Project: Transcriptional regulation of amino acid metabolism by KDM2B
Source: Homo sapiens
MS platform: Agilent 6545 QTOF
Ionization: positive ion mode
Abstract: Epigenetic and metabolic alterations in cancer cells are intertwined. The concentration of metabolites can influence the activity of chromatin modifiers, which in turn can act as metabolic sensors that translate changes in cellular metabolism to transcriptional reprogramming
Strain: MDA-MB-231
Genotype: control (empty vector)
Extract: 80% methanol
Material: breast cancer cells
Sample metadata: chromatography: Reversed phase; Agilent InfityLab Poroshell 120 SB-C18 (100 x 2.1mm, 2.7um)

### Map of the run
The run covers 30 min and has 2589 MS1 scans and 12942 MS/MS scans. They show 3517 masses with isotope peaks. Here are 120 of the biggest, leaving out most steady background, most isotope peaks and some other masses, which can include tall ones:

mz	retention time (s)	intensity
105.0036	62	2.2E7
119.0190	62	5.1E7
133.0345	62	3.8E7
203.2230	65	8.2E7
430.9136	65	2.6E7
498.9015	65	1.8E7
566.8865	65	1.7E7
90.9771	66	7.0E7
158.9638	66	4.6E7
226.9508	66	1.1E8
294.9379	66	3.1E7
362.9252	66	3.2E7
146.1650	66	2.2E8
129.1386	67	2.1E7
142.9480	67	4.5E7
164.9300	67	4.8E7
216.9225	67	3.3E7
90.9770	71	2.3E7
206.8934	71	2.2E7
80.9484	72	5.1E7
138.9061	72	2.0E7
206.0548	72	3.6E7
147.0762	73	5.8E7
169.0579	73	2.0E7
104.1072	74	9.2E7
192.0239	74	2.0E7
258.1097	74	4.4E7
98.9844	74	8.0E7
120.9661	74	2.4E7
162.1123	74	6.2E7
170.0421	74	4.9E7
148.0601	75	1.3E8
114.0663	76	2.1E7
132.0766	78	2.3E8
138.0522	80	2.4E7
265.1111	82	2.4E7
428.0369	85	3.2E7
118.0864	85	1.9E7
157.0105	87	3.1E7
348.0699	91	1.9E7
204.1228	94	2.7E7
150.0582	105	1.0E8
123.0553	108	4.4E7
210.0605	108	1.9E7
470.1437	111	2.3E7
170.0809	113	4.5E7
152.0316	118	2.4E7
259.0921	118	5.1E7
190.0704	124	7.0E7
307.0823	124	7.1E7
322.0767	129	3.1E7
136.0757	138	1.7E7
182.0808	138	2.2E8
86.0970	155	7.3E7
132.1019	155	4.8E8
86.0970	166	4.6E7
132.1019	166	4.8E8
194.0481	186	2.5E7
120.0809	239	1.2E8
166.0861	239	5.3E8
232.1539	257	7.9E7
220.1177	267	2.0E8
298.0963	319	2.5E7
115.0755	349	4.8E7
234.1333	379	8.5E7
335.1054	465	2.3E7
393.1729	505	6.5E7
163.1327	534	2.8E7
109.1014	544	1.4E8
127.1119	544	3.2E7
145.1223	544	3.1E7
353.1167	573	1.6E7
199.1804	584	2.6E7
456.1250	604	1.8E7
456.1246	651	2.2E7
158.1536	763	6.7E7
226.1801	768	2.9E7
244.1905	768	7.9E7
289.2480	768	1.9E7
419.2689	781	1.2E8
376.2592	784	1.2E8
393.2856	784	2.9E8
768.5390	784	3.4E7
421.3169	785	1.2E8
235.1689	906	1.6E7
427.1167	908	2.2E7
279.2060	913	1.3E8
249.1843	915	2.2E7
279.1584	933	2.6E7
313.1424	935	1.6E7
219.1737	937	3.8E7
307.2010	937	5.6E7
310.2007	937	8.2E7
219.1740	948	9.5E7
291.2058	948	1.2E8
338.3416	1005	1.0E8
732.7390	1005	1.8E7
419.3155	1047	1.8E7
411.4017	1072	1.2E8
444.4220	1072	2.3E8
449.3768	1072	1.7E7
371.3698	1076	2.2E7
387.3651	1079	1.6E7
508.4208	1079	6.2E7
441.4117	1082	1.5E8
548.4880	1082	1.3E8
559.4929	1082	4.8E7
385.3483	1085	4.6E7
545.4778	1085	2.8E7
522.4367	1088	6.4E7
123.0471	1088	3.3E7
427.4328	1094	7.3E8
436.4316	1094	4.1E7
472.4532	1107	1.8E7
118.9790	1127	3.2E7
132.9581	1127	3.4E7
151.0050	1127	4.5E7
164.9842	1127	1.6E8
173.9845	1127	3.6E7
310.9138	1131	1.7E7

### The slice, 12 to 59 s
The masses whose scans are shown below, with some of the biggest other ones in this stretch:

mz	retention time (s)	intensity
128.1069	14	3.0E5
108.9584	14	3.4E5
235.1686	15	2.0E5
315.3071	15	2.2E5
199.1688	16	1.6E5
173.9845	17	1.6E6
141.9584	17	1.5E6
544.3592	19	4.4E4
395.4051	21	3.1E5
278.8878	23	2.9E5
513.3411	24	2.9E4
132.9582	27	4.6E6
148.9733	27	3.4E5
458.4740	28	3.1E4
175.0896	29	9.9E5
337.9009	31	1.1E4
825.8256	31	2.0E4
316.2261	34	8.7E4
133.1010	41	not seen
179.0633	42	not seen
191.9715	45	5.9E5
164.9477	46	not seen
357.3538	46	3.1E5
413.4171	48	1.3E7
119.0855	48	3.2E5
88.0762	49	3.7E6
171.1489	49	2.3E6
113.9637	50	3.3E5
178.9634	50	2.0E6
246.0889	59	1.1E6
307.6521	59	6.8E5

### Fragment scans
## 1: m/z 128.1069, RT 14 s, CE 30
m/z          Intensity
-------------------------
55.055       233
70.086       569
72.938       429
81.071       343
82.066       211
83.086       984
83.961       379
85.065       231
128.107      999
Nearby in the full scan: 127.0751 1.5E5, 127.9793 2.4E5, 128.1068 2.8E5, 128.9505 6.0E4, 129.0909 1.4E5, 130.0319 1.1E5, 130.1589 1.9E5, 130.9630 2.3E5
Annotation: [M+H]+ of C7H13NO; best candidate, uncertain: N-Cyclohexylformamide, O=CNC1CCCCC1. Confidence 0.61.
Annotated peaks:
- 55.055: C4H7+ (C3H7NO lost)
- 81.071: C6H9+ (CH5NO lost)
- 82.066: C5H8N+ (C2H6O lost)
- 83.086: C6H11+ (CH3NO lost)
- 85.065: C5H9O+ (C2H5N lost)
- 128.107: precursor
Ranked candidates for C7H13NO [M+H]+:
- N-Cyclohexylformamide, O=CNC1CCCCC1, p=61%
- Cyclohexanecarboxamide, NC(=O)C1CCCCC1, p=17%
- something else, p=22%

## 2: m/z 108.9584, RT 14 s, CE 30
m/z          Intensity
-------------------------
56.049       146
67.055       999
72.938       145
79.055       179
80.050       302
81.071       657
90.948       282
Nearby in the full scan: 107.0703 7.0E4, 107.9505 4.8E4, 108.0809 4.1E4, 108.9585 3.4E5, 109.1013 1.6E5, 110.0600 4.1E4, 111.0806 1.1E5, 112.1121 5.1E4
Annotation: Mass differences fit H2O to 90.948, 2 H2O to 72.938.

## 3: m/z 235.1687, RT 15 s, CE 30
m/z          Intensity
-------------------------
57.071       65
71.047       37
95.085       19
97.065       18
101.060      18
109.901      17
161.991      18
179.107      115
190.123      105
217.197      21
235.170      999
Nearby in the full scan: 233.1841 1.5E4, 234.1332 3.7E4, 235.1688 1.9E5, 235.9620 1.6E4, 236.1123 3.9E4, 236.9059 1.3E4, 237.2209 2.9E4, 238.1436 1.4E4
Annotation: C15H23O2+; most likely C15H22O2 as [M+H]+. No structure assigned. Confidence 0.74.
Annotated peaks:
- 57.071: C4H9+
- 95.085: C7H11+
- 97.065: C6H9O+
- 101.060: C5H9O2+
- 179.107: C11H15O2+ (C4H8 lost)
- 235.170: precursor
Ranked candidates for C15H22O2 [M+H]+:
- 3,5-Ditert-butyl-4-hydroxybenzaldehyde, CC(C)(C)c1cc(C=O)cc(C(C)(C)C)c1O, p=35%
- 3,5-Di-tert-butylsalicylaldehyde, CC(C)(C)c1cc(C=O)c(O)c(C(C)(C)C)c1, p=5%
- 1-(3-tert-butyl-4-methoxyphenyl)-2-methylpropan-1-one, COc1ccc(C(=O)C(C)C)cc1C(C)(C)C, p=3%
- something else, p=57%

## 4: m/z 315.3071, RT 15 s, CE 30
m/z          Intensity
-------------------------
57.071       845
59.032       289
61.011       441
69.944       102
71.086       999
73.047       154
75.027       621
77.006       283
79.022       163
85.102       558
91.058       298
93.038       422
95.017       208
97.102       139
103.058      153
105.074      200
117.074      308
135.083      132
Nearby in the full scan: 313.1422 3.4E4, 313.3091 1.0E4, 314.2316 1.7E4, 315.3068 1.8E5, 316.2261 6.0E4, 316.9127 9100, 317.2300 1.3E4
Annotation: Fragments with one fitting formula: 97.102 C7H13+, 85.102 C6H13+.

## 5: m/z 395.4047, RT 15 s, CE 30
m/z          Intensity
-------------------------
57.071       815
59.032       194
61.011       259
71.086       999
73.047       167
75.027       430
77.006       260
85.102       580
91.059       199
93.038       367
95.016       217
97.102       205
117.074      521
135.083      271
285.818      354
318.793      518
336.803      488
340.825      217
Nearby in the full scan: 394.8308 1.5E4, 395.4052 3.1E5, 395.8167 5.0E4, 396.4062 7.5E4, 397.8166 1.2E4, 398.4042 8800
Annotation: Fragments with one fitting formula: 97.102 C7H13+, 85.102 C6H13+, 71.086 C5H11+.

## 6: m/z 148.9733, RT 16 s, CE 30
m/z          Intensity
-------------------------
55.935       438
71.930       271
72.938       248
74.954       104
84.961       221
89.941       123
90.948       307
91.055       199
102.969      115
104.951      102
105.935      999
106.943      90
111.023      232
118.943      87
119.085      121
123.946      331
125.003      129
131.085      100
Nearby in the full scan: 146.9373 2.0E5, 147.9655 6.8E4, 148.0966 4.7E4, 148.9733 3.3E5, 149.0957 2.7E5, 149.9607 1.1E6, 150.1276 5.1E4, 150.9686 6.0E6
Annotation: Reads as inorganic or metal-containing ion. Confidence 0.80.

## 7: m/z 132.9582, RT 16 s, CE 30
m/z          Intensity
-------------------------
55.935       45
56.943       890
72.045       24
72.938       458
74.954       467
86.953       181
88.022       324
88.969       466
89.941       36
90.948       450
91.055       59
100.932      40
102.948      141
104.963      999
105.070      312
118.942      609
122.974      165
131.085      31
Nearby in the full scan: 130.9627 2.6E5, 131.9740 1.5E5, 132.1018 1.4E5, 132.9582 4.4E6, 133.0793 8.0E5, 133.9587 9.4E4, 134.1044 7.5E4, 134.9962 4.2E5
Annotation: Reads as inorganic or metal-containing ion. Confidence 0.80.

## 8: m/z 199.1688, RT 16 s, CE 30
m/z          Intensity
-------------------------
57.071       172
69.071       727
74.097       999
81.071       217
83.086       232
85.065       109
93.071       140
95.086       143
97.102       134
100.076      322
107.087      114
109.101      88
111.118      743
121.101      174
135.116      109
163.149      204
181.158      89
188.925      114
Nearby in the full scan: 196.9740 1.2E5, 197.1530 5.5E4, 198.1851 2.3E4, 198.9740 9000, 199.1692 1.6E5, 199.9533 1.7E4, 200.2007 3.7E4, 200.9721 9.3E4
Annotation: C12H23O2+; most likely C12H22O2 as [M+H]+. No structure assigned. Confidence 0.96.
Annotated peaks:
- 57.071: C4H9+
- 69.071: C5H9+
- 81.071: C6H9+
- 83.086: C6H11+
- 85.065: C5H9O+
- 93.071: C7H9+
- 95.086: C7H11+
- 97.102: C7H13+
- 109.101: C8H13+ (C4H10O2 lost)
- 111.118: C8H15+ (C4H8O2 lost)
- 121.101: C9H13+
- 163.149: C12H19+ (2 H2O lost)
- 181.158: C12H21O+ (H2O lost)

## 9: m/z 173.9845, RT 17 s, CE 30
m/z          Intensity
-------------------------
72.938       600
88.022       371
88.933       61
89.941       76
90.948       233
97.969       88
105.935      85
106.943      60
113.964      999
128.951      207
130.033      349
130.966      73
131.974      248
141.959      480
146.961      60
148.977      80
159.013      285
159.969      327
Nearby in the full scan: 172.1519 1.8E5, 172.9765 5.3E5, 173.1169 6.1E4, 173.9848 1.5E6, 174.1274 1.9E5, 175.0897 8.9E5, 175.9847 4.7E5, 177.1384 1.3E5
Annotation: Reads as inorganic or metal-containing ion. Confidence 0.80.

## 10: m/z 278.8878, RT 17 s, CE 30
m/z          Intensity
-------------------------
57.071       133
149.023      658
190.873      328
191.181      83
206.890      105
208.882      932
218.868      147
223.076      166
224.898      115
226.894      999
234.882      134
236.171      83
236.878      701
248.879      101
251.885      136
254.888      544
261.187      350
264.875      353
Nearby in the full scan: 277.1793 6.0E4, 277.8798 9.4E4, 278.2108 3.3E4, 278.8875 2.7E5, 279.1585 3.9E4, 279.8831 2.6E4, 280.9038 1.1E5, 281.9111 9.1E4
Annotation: Reads as inorganic or metal-containing ion. Confidence 0.80.

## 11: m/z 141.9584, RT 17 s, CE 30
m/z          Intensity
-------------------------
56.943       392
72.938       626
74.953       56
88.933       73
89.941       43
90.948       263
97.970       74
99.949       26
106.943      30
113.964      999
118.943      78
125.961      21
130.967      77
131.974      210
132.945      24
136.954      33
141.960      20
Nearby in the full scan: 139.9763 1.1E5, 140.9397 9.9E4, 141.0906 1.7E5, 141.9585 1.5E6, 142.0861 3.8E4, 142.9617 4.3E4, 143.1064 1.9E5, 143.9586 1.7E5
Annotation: Reads as inorganic or metal-containing ion. Confidence 0.80.

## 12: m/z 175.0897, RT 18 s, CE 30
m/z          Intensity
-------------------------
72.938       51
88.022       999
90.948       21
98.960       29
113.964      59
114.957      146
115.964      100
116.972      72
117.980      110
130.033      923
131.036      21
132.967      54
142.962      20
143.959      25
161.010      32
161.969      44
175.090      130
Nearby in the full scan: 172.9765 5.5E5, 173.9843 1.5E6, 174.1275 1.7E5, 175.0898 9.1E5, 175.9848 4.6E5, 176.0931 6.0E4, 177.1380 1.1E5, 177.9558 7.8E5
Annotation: C7H15N2OS+; most likely C7H14N2OS as [M+H]+. No structure assigned. Confidence 0.88.
Annotated peaks:
- 88.022: C3H6NS+ (C4H9NO lost)
- 130.033: C5H8NOS+ (C2H7N lost)
- 175.090: precursor
Ranked candidates for C7H14N2OS [M+H]+:
- N,N-dimethylmorpholine-4-carbothioamide, CN(C)C(=S)N1CCOCC1, p=36%
- something else, p=64%

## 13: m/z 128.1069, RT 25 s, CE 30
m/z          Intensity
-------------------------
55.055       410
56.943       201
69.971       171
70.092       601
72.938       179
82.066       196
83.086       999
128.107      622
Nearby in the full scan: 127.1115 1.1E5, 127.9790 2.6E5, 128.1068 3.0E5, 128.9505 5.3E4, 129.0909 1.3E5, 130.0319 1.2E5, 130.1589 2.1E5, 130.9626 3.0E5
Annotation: Composition C7H14NO+; not identified further. Confidence 0.99.
Annotated peaks:
- 55.055: C4H7+ (C3H7NO lost)
- 82.066: C5H8N+ (C2H6O lost)
- 83.086: C6H11+ (CH3NO lost)
- 128.107: precursor
Ranked candidates for C7H13NO [M+H]+:
- N-Cyclohexylformamide, O=CNC1CCCCC1, p=36%
- 2-hydroxy-4-methylhexanenitrile, CCC(C)CC(O)C#N, p=5%
- 2-hydroxy-2-methylhexanenitrile, CCCCC(C)(O)C#N, p=3%
- Cyclohexanecarboxamide, NC(=O)C1CCCCC1, p=3%
- something else, p=53%

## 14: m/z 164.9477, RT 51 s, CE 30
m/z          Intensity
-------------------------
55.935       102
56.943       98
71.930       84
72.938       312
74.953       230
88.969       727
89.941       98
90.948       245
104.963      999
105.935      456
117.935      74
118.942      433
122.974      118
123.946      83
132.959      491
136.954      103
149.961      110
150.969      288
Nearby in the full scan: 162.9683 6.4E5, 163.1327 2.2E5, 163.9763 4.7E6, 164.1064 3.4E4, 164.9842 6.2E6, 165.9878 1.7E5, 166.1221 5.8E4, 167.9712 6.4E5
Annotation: Likely iron adduct ion: FeC2H5O5+. Confidence 0.97.

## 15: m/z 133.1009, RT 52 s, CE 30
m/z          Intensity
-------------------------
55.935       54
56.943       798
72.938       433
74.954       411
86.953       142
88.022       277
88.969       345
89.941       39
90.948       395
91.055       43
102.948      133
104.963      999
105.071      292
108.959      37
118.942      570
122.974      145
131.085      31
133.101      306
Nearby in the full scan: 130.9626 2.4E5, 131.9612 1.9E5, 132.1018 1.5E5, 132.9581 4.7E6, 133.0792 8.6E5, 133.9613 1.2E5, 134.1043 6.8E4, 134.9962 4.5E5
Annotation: Reads as inorganic or metal-containing ion. Confidence 0.80.

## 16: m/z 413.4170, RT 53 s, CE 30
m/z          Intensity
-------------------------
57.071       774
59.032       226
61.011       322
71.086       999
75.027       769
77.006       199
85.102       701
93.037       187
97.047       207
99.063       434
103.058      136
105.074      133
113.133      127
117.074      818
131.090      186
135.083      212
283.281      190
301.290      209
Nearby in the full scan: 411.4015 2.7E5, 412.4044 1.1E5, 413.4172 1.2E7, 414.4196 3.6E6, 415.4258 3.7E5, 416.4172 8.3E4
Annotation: Fragments with one fitting formula: 113.133 C8H17+, 85.102 C6H13+, 71.086 C5H11+.

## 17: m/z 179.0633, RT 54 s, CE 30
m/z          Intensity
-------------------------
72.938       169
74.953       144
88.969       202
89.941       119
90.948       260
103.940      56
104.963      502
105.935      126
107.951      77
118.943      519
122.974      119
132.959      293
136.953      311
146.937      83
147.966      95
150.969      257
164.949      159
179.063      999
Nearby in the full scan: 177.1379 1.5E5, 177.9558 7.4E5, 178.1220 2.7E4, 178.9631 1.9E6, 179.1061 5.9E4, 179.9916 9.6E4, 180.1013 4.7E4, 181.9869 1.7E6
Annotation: Reads as inorganic or metal-containing ion. Confidence 0.80.

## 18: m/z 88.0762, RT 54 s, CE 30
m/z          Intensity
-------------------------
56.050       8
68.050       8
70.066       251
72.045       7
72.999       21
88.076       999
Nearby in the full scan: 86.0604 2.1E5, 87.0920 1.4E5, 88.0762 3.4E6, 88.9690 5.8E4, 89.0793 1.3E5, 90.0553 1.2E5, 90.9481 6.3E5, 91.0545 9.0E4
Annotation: Composition C4H10NO+; not identified further. Confidence 0.92.
Annotated peaks:
- 70.066: C4H8N+ (H2O lost)
- 88.076: precursor
Ranked candidates:
- Diethanolamine, OCCNCCO as [M+H-H2O]+, p=28%
- 1,2-dimethylaziridin-2-ol, CN1CC1(C)O as [M+H]+, p=5%
- 2-(1-Aziridinyl)ethanol, OCCN1CC1 as [M+H]+, p=4%
- something else, p=63%

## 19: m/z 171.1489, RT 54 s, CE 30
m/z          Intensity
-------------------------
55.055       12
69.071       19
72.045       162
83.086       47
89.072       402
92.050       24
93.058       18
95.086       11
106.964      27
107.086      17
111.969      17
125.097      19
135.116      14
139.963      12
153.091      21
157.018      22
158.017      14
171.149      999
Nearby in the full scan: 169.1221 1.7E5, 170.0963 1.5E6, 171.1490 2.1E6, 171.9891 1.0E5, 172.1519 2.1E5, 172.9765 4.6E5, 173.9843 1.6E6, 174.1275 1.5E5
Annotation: [M+H]+ of C9H18N2O; best candidate, uncertain: 3-Cyclohexyl-1,1-dimethylurea, CN(C)C(=O)NC1CCCCC1. Confidence 0.64.
Annotated peaks:
- 69.071: C5H9+
- 72.045: C3H6NO+ (C6H13N lost)
- 83.086: C6H11+ (C3H8N2O lost)
- 89.072: C3H9N2O+ (C6H10 lost)
- 92.050: C6H6N+
- 107.086: C8H11+
- 125.097: C8H13O+ (CH6N2 lost)
- 171.149: precursor
Ranked candidates for C9H18N2O [M+H]+:
- 3-Cyclohexyl-1,1-dimethylurea, CN(C)C(=O)NC1CCCCC1, p=64%
- something else, p=36%

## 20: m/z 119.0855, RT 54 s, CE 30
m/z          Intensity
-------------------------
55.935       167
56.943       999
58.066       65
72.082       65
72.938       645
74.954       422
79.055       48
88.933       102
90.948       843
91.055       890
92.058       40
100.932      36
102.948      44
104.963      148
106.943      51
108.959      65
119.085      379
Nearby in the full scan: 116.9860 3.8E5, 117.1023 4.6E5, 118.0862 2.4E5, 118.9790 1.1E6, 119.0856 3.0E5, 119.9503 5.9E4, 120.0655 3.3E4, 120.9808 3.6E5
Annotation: Composition C9H11+; not identified further. Possibly formed in the source. Much of the strong signal is not assigned to this ion. The spectrum may be mixed.

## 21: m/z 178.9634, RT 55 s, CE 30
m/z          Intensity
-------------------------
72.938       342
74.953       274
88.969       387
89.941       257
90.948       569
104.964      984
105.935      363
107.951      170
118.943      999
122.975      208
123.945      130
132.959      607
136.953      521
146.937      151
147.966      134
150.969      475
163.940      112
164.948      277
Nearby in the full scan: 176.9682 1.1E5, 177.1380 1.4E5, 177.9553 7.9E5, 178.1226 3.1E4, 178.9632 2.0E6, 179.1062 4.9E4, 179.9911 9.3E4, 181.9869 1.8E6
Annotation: Reads as inorganic or metal-containing ion. Confidence 0.80.

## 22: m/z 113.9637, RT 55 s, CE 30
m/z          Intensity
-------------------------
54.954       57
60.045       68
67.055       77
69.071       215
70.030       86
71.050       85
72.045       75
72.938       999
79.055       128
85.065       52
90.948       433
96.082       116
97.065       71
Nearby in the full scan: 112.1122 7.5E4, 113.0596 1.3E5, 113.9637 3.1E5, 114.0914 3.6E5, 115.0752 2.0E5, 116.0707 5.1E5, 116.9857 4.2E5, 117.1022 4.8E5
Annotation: Likely iron adduct ion: FeC2H4NO+. Confidence 0.97. The spectrum may be mixed.

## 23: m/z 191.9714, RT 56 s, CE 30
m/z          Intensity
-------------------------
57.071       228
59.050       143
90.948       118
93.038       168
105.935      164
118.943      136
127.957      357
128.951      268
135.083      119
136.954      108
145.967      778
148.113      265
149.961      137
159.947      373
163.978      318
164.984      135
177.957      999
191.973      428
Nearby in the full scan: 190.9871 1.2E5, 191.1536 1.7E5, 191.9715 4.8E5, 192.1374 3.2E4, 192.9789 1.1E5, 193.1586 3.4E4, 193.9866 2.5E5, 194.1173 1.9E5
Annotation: Reads as inorganic or metal-containing ion. Confidence 0.80.

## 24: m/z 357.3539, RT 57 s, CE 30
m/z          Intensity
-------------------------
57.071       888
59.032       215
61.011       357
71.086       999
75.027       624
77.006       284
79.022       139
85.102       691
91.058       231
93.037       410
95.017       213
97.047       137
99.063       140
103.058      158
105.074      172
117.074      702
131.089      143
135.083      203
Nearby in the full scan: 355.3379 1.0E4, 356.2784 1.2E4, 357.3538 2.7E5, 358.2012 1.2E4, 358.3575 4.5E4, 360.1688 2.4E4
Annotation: Fragments with one fitting formula: 85.102 C6H13+, 71.086 C5H11+.

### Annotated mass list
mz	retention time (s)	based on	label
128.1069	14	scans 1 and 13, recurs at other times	tentatively N-Cyclohexylformamide, C7H13NO [M+H]+ (perhaps background, or a peak's tail)
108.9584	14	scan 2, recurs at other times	not assigned (perhaps background, or a peak's tail)
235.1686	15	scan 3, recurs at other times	probably C15H22O2 [M+H]+ (perhaps background, or a peak's tail)
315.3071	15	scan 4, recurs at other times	not assigned (perhaps background, or a peak's tail)
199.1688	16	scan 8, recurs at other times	probably C12H22O2 [M+H]+ (perhaps background, or a peak's tail)
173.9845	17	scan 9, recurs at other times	probably an inorganic or metal-containing ion (perhaps background, or a peak's tail)
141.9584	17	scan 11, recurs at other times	probably an inorganic or metal-containing ion (perhaps background, or a peak's tail)
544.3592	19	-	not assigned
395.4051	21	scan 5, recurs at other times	not assigned (perhaps background, or a peak's tail)
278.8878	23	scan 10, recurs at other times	probably an inorganic or metal-containing ion (perhaps background, or a peak's tail)
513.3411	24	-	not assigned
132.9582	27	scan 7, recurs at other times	probably an inorganic or metal-containing ion (perhaps background, or a peak's tail)
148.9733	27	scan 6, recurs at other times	probably an inorganic or metal-containing ion (perhaps background, or a peak's tail)
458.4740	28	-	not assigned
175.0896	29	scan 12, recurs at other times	probably C7H14N2OS [M+H]+ (perhaps background, or a peak's tail)
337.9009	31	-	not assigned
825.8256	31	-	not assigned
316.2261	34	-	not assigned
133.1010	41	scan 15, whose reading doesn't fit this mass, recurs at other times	not assigned (perhaps background, or a peak's tail)
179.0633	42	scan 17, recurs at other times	probably an inorganic or metal-containing ion (not in the survey scan, so doubtful) (perhaps background, or a peak's tail)
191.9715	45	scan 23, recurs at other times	probably an inorganic or metal-containing ion (perhaps background, or a peak's tail)
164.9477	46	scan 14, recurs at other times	probably an iron adduct ion (not in the survey scan, so doubtful) (perhaps background, or a peak's tail)
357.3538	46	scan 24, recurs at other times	not assigned (perhaps background, or a peak's tail)
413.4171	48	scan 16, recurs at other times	not assigned (perhaps background, or a peak's tail)
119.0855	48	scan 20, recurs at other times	probably C9H11+ (the spectrum may be mixed) (perhaps background, or a peak's tail)
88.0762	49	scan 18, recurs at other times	C4H10NO+ (perhaps background, or a peak's tail)
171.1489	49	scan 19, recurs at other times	tentatively 3-Cyclohexyl-1,1-dimethylurea, C9H18N2O [M+H]+ (perhaps background, or a peak's tail)
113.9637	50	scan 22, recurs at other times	probably an iron adduct ion (perhaps background, or a peak's tail)
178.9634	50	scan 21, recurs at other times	probably an inorganic or metal-containing ion (perhaps background, or a peak's tail)
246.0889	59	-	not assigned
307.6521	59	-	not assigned